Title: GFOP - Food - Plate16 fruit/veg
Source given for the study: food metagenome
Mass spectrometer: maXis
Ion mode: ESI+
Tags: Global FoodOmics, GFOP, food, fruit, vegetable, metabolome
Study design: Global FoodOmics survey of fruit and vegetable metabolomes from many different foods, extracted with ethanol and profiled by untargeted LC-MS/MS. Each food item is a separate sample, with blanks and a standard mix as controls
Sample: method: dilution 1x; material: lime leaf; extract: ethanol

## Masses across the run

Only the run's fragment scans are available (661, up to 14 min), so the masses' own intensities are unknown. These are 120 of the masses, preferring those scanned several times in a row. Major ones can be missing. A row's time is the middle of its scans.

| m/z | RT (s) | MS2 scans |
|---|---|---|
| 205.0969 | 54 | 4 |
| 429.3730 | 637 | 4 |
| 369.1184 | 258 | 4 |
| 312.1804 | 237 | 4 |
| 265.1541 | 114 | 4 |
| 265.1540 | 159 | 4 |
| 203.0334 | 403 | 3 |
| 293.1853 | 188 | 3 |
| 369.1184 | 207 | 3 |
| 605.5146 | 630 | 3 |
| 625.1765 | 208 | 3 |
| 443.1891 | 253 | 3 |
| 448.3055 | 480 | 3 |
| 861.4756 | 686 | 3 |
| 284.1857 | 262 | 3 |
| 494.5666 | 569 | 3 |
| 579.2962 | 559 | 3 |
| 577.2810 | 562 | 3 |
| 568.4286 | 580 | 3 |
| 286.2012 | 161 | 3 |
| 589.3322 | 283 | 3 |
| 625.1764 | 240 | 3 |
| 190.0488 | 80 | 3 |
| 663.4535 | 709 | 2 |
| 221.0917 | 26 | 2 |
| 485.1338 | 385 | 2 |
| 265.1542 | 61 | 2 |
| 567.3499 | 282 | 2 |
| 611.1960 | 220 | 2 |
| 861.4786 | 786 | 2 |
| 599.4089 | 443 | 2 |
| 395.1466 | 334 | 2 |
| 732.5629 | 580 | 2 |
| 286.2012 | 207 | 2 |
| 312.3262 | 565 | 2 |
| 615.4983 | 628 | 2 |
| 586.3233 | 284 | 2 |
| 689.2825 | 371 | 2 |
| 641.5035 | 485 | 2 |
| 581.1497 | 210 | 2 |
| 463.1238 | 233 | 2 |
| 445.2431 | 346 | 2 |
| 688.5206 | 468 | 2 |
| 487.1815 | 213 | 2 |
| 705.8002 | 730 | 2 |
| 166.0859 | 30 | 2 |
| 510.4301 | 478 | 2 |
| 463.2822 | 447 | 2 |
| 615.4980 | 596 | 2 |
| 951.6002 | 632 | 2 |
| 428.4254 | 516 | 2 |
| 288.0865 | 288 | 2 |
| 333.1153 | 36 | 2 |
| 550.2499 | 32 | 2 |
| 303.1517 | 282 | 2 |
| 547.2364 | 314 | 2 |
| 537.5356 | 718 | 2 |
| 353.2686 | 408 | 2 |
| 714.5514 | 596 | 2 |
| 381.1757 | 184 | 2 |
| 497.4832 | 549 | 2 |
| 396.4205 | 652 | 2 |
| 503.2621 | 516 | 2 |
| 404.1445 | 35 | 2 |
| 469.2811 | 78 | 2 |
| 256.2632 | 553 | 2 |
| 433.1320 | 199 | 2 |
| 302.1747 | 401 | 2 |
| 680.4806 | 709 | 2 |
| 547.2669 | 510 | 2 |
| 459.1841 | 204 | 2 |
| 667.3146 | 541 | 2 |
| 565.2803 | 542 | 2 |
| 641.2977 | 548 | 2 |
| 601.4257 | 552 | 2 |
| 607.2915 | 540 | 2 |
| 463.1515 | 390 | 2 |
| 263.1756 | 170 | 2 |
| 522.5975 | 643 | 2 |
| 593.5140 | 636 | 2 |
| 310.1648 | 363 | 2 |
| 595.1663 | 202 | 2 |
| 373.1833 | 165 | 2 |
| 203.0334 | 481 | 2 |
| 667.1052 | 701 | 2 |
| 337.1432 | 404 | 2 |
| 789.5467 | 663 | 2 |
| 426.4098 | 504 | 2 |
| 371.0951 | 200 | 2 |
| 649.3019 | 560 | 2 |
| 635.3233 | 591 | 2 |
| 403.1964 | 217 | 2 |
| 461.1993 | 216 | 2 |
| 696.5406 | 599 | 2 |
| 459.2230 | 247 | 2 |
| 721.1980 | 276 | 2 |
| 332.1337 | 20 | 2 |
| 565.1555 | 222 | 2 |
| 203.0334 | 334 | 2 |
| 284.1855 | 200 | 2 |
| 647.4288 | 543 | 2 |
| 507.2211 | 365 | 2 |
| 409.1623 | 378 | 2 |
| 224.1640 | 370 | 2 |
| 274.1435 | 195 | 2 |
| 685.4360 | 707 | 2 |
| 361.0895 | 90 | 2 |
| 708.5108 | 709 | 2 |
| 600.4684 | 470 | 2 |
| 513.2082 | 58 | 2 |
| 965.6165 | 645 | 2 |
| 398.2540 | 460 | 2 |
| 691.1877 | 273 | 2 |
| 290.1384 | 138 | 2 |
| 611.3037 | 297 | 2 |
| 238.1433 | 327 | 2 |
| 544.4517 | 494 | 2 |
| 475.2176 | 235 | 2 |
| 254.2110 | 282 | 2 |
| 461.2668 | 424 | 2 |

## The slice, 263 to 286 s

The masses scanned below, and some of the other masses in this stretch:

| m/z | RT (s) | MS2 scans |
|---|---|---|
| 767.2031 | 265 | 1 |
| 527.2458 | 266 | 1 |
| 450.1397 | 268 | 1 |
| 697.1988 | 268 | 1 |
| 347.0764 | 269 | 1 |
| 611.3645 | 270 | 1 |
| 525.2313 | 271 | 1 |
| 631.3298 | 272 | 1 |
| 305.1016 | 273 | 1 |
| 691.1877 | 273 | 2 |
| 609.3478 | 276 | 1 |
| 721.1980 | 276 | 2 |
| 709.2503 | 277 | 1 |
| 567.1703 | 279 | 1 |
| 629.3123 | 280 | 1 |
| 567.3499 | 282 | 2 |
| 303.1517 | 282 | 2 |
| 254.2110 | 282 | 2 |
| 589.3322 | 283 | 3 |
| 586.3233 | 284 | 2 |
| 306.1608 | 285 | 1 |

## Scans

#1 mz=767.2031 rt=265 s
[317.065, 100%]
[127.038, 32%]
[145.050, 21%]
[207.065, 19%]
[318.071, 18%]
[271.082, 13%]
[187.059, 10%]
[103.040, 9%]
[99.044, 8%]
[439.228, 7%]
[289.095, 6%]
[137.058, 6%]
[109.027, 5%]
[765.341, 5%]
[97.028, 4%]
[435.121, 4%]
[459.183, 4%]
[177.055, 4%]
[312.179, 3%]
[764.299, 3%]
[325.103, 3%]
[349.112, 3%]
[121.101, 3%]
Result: Ion C34H39O20+, likely [M+H]+ of C34H38O20; structure open. (p = 0.84).
Peaks: 317.065 C16H13O7+; 271.082 C12H15O7+; 207.065 C11H11O4+; 187.059 C8H11O5+; 145.050 C6H9O4+; 127.038 C6H7O3+; 109.027 C6H5O2+; 99.044 C5H7O2+; 97.028 C5H5O2+
Chance of each structure for C34H38O20 [M+H]+: COc1cc(-c2oc3cc(O)cc(O)c3c(=O)c2OC2OC(COC(=O)CC(C)(O)CC(=O)O)C(O)C(O)C2OC2OC(C)C(=O)C(O)C2O)ccc1O (in silico): 0.11; none of these: 0.89

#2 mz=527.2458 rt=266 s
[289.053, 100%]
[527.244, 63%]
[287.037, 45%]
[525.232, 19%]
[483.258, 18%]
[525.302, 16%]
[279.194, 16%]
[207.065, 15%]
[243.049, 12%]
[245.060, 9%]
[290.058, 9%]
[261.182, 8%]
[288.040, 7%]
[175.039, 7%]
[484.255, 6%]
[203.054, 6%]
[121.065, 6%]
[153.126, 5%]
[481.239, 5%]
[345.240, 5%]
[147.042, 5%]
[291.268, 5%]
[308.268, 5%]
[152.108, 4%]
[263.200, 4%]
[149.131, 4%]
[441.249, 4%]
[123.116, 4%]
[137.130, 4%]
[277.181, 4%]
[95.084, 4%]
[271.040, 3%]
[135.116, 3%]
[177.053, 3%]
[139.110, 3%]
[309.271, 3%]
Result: Ion C24H40NaO11+, likely [M+Na]+ of C24H40O11; structure open. (p = 0.82).
Peaks: 527.244 C24H40NaO11+ precursor; 483.258 C23H40NaO9+ (loss of CO2); 481.239 C23H38NaO9+ (loss of CH2O2); 441.249 C23H37O8+ (loss of CH3NaO3); 291.268 C20H35O+; 289.053 C9H14NaO9+; 279.194 C17H27O3+; 263.200 C17H27O2+; 261.182 C15H26NaO2+; 245.060 C17H9O2+; 243.049 C10H11O7+; 207.065 C11H11O4+; 203.054 C8H11O6+; 175.039 C10H7O3+; 153.126 C10H17O+; 147.042 C7H8NaO2+; 123.116 C9H15+; 121.065 C8H9O+

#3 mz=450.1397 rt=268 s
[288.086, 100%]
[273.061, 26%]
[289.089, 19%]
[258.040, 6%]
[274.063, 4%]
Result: Ion C21H24NO10+, likely [M+H]+ of C21H23NO10; structure open. (p = 0.93).
Peaks: 288.086 C15H14NO5+ (loss of C6H10O5); 273.061 C11H13O8+ (loss of C10H11NO2); 258.040 C13H8NO5+ (loss of C8H16O5)

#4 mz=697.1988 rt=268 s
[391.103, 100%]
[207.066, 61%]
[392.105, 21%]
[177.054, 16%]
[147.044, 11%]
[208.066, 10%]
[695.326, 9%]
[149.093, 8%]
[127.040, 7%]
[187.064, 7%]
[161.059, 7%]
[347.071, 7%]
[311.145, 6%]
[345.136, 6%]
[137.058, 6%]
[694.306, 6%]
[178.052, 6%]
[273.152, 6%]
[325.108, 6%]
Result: Ion C31H37O18+, likely [M+H]+ of C31H36O18; structure open. A better scan would help confirm this. (p = 0.75).
Peaks: 391.103 C19H19O9+; 325.108 C19H17O5+; 207.066 C11H11O4+; 177.054 C10H9O3+; 161.059 C10H9O2+; 147.044 C9H7O2+
Chance of each structure for C31H36O18 [M+H]+: COc1cc(-c2oc3c(OC)c(O)c(OC)c(OC)c3c(=O)c2OC2OC(COC(=O)CC(C)(O)CC(=O)O)C(O)C(O)C2O)ccc1O: 0.29; none of these: 0.71

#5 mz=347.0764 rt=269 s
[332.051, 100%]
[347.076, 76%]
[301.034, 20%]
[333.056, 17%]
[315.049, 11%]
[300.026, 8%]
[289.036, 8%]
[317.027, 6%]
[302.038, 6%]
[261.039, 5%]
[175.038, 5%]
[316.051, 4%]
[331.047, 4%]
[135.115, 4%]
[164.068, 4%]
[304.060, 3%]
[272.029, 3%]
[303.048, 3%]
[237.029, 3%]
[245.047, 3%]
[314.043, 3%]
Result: C17H14O8, [M+H]+: Limocitrin or an isomer (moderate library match). COc1cc(-c2oc3c(OC)c(O)cc(O)c3c(=O)c2O)ccc1O.
Peaks: 347.076 C17H15O8+ precursor; 332.051 C16H12O8+•; 315.049 C16H11O7+ (loss of CH4O); 301.034 C15H9O7+ (loss of C2H6O)

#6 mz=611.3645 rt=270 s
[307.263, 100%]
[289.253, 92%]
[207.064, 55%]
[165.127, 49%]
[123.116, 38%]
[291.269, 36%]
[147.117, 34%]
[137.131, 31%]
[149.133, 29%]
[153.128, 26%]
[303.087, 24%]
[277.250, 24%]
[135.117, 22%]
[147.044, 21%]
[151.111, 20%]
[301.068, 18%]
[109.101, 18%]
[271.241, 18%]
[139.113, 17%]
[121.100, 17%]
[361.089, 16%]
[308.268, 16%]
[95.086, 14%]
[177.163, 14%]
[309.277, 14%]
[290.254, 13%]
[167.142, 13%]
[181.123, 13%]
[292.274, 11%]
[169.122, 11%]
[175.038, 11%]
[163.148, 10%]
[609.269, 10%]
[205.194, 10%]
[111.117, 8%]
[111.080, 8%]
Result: Fragments with one fitting formula: 169.122 C10H17O2+, 163.148 C12H19+, 153.128 C10H17O+, 149.133 C11H17+, 147.117 C11H15+, 137.131 C10H17+, 135.117 C10H15+, 123.116 C9H15+, 111.117 C8H15+, 109.101 C8H13+, 95.086 C7H11+.

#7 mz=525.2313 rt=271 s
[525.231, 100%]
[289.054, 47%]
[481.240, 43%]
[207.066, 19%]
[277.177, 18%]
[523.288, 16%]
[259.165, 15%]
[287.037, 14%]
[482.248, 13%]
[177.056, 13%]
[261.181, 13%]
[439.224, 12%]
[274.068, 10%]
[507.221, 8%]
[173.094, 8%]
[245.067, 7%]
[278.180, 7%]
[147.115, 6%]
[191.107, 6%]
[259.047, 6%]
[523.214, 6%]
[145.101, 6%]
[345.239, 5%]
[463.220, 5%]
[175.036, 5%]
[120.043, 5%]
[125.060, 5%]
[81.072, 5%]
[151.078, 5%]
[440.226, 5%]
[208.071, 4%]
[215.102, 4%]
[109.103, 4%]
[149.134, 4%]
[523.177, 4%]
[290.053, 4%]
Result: Ion C24H38NaO11+, likely [M+Na]+ of C24H38O11; structure open. (p = 0.86).
Peaks: 525.231 C24H38NaO11+ precursor; 507.221 C24H36NaO10+ (loss of H2O); 481.240 C23H38NaO9+ (loss of CO2); 345.239 C20H34NaO3+ (loss of C4H4O8); 287.037 C9H12NaO9+; 277.177 C15H26NaO3+; 274.068 C11H14O8+•; 261.181 C15H26NaO2+; 207.066 C11H11O4+; 191.107 C12H15O2+; 175.036 C8H8NaO3+; 173.094 C10H14NaO+; 145.101 C11H13+; 125.060 C7H9O2+

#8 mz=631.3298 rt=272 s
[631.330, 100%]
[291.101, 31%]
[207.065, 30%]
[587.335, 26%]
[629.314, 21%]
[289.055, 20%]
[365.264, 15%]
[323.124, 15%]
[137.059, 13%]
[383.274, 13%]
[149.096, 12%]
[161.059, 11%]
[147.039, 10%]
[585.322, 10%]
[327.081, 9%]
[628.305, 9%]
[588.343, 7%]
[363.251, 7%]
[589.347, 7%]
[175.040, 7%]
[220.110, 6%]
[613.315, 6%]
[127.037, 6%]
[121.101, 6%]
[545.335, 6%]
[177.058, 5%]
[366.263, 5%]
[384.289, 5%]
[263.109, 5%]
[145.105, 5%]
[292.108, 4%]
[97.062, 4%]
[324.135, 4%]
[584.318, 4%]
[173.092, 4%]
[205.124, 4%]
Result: Tentative formulas, best first: C29H52NaO13+ 0.24. Precursor loses CH2O2 to 585.322. Fragments with one fitting formula: 121.101 C9H13+.

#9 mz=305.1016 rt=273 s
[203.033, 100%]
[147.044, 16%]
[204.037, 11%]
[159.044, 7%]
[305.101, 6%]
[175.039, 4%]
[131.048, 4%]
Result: [M+H]+ of Oxypeucedanin (C16H16O6); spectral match. CC(C)(O)C(O)COc1c2ccoc2cc2oc(=O)ccc12. Belongs to Coumarins and derivatives.
Peaks: 305.101 C16H17O6+ precursor; 203.033 C11H7O4+ (loss of C5H10O2); 175.039 C10H7O3+ (loss of C6H10O3); 159.044 C10H7O2+ (loss of C6H10O4); 147.044 C9H7O2+ (loss of C7H10O4); 131.048 C9H7O+ (loss of C7H10O5)

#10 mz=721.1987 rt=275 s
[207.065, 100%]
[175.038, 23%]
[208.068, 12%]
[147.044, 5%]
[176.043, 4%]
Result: Best ion formula, uncertain: C33H37O18+. (p = 0.67).
Peaks: 207.065 C11H11O4+; 175.038 C10H7O3+; 147.044 C9H7O2+

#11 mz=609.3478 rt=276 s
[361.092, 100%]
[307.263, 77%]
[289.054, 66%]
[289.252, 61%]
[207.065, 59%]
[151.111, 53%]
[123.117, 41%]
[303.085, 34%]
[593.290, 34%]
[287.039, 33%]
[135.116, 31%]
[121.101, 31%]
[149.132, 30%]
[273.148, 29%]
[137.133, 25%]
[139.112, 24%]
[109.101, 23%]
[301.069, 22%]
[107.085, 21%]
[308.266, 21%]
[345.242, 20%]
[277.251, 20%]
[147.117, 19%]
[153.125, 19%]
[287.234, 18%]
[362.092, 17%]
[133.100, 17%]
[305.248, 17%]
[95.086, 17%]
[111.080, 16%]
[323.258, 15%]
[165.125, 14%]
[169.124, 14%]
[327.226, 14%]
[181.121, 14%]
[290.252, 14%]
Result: Fragments with one fitting formula: 149.132 C11H17+, 147.117 C11H15+, 139.112 C9H15O+, 137.133 C10H17+, 135.116 C10H15+, 133.100 C10H13+, 123.117 C9H15+, 121.101 C9H13+, 109.101 C8H13+, 107.085 C8H11+, 95.086 C7H11+.

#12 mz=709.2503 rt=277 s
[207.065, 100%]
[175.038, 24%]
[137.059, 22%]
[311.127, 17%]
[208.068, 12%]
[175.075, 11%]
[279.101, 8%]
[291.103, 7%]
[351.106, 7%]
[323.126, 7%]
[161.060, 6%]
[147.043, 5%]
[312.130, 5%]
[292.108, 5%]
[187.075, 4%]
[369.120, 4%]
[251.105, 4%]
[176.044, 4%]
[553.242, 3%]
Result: Ion formula C37H41O14+; adduct and structure open. (p = 0.96). Likely class: 2-arylbenzofuran flavonoids.
Peaks: 351.106 C17H19O8+; 323.126 C20H19O4+; 311.127 C19H19O4+; 291.103 C19H15O3+; 279.101 C18H15O3+; 207.065 C11H11O4+; 175.075 C11H11O2+; 175.038 C10H7O3+; 161.060 C10H9O2+; 147.043 C9H7O2+; 137.059 C8H9O2+

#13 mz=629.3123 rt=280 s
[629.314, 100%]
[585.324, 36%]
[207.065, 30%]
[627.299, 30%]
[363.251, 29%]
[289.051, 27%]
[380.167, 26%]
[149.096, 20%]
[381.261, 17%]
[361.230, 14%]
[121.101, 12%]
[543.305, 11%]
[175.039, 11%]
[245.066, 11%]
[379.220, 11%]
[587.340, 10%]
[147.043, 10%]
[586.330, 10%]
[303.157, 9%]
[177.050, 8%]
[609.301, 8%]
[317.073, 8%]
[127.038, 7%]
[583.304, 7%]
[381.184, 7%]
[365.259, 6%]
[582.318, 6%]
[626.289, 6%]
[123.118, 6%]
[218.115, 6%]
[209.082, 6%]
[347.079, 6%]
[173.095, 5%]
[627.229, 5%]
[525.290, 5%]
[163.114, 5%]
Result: Precursor loses CO2 to 585.324, CH2O2 to 583.304. Fragments with one fitting formula: 121.101 C9H13+.

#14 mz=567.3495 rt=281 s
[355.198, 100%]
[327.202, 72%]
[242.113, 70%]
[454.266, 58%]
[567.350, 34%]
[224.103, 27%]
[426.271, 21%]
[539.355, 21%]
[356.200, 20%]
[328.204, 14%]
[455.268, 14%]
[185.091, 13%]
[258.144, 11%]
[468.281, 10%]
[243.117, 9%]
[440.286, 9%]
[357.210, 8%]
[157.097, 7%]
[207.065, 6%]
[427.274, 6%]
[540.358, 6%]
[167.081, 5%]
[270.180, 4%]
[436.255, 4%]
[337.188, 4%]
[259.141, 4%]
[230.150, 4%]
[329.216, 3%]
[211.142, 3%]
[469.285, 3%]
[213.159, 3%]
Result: Ion C27H47N6O7+, likely [M+H]+ of C27H46N6O7; structure open. (p = 1.00). Likely class: Carboxylic acids and derivatives.
Peaks: 567.350 C27H47N6O7+ precursor; 539.355 C26H47N6O6+ (loss of CO); 468.281 C22H38N5O6+ (loss of C5H9NO); 454.266 C21H36N5O6+ (loss of C6H11NO); 440.286 C21H38N5O5+ (loss of C6H9NO2); 436.255 C21H34N5O5+ (loss of C6H13NO2); 426.271 C20H36N5O5+ (loss of C7H11NO2); 355.198 C16H27N4O5+; 327.202 C15H27N4O4+; 270.180 C13H24N3O3+; 258.144 C11H20N3O4+; 242.113 C10H16N3O4+; 224.103 C10H14N3O3+; 207.065 C11H11O4+; 185.091 C8H13N2O3+; 167.081 C8H11N2O2+; 157.097 C7H13N2O2+
Chance of each structure for C27H46N6O7 [M+H]+: Cyclo(glycylleucylvalylleucylprolylseryl), CC(C)CC1N=C(O)C(C(C)C)N=C(O)C(CC(C)C)N=C(O)CN=C(O)C(CO)N=C(O)C2CCCN2C1=O: 0.09; CCC(C)C1NC(=O)CNC(=O)C(CO)NC(=O)C2CCCN2C(=O)C(C(C)CC)NC(=O)C(C(C)C)NC1=O (in silico): 0.06; none of these: 0.85

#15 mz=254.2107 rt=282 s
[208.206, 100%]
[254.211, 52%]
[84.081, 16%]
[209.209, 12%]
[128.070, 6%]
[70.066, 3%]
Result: Ion formula C15H28NO2+; adduct and structure open. (p = 1.00). Likely class: Carboxylic acids and derivatives.
Peaks: 254.211 C15H28NO2+ precursor; 208.206 C14H26N+ (loss of CH2O2); 128.070 C6H10NO2+ (loss of C9H18); 84.081 C5H10N+ (loss of C10H18O2)

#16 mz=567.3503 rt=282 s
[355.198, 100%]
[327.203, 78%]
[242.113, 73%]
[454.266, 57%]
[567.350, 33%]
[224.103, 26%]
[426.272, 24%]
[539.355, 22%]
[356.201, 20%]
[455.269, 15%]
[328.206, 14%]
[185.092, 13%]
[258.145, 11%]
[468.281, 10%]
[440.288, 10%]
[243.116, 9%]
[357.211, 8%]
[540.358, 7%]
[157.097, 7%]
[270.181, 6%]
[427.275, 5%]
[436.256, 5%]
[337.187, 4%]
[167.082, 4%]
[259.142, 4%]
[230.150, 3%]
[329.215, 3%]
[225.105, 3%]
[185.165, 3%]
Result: Ion C27H47N6O7+, likely [M+H]+ of C27H46N6O7; structure open. (p = 1.00). Likely class: Carboxylic acids and derivatives.
Peaks: 567.350 C27H47N6O7+ precursor; 539.355 C26H47N6O6+ (loss of CO); 468.281 C22H38N5O6+ (loss of C5H9NO); 454.266 C21H36N5O6+ (loss of C6H11NO); 357.211 C16H29N4O5+; 355.198 C16H27N4O5+; 337.187 C16H25N4O4+; 327.203 C15H27N4O4+; 270.181 C13H24N3O3+; 258.145 C11H20N3O4+; 242.113 C10H16N3O4+; 224.103 C10H14N3O3+; 185.092 C8H13N2O3+; 167.082 C8H11N2O2+; 157.097 C7H13N2O2+
Chance of each structure for C27H46N6O7 [M+H]+: Cyclo(glycylleucylvalylleucylprolylseryl), CC(C)CC1N=C(O)C(C(C)C)N=C(O)C(CC(C)C)N=C(O)CN=C(O)C(CO)N=C(O)C2CCCN2C1=O: 0.09; CCC(C)C1NC(=O)CNC(=O)C(CO)NC(=O)C2CCCN2C(=O)C(C(C)CC)NC(=O)C(C(C)C)NC1=O (in silico): 0.06; none of these: 0.85

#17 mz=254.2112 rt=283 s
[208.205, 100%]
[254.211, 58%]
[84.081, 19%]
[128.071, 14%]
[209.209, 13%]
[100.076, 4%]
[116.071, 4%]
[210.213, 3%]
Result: Ion formula C15H28NO2+; adduct and structure open. (p = 1.00). Likely class: Carboxylic acids and derivatives.
Peaks: 254.211 C15H28NO2+ precursor; 208.205 C14H26N+ (loss of CH2O2); 128.071 C6H10NO2+ (loss of C9H18); 100.076 C5H10NO+ (loss of C10H18O); 84.081 C5H10N+ (loss of C10H18O2)

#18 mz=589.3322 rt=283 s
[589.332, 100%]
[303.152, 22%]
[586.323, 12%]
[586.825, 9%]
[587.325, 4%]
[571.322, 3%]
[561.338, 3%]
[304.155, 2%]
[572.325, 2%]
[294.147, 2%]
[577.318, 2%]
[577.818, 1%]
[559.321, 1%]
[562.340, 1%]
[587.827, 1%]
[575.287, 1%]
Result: Comes out with scan 14, and the two masses fit one molecule, C27H46N6O7, as [M+H]+ there and [M+Na]+ here. So this ion is probably C27H46N6NaO7+.
Peaks: 571.322 C27H44N6NaO6+ (loss of H2O); 561.338 C26H46N6NaO6+ (loss of CO); 559.321 C26H44N6NaO6+ (loss of CH2O)

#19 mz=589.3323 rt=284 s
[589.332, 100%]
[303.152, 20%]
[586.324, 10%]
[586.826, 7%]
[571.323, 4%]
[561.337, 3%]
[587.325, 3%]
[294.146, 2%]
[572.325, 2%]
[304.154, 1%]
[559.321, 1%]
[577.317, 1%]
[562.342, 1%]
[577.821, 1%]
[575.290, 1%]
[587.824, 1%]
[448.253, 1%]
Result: Comes out with scan 14, and the two masses fit one molecule, C27H46N6O7, as [M+H]+ there and [M+Na]+ here. So this ion is probably C27H46N6NaO7+.
Peaks: 571.323 C27H44N6NaO6+ (loss of H2O); 561.337 C26H46N6NaO6+ (loss of CO); 559.321 C26H44N6NaO6+ (loss of CH2O); 294.146 C17H21NNaO2+

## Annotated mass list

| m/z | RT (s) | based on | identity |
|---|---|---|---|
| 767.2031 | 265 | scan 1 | probably C34H38O20 [M+H]+ |
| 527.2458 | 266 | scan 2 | probably C24H40O11 [M+Na]+ |
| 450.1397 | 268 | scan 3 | probably C21H23NO10 [M+H]+ |
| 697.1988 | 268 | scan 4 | probably C31H36O18 [M+H]+ |
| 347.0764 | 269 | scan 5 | tentatively Limocitrin or an isomer, C17H14O8 [M+H]+ |
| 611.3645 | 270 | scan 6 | unlabelled |
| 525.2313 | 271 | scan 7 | probably C24H38O11 [M+Na]+ |
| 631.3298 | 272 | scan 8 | unlabelled |
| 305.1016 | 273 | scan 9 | putatively Oxypeucedanin, C16H16O6 [M+H]+ |
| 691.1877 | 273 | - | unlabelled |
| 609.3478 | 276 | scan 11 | unlabelled |
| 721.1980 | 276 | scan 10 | tentatively C33H37O18+ |
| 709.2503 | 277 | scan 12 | C37H41O14+ |
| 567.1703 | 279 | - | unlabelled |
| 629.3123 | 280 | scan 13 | unlabelled |
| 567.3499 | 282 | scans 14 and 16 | probably C27H46N6O7 [M+H]+ |
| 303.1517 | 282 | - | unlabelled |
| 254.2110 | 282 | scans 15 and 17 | C15H28NO2+ |
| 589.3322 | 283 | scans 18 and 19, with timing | probably [M+Na]+ of the molecule that gives 567.3499 (C27H46N6O7) |
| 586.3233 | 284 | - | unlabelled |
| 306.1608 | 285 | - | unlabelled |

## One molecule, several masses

- At 282 s, 2 masses probably come from one molecule, C27H46N6O7: 567.3499 [M+H]+ and 589.3322 [M+Na]+.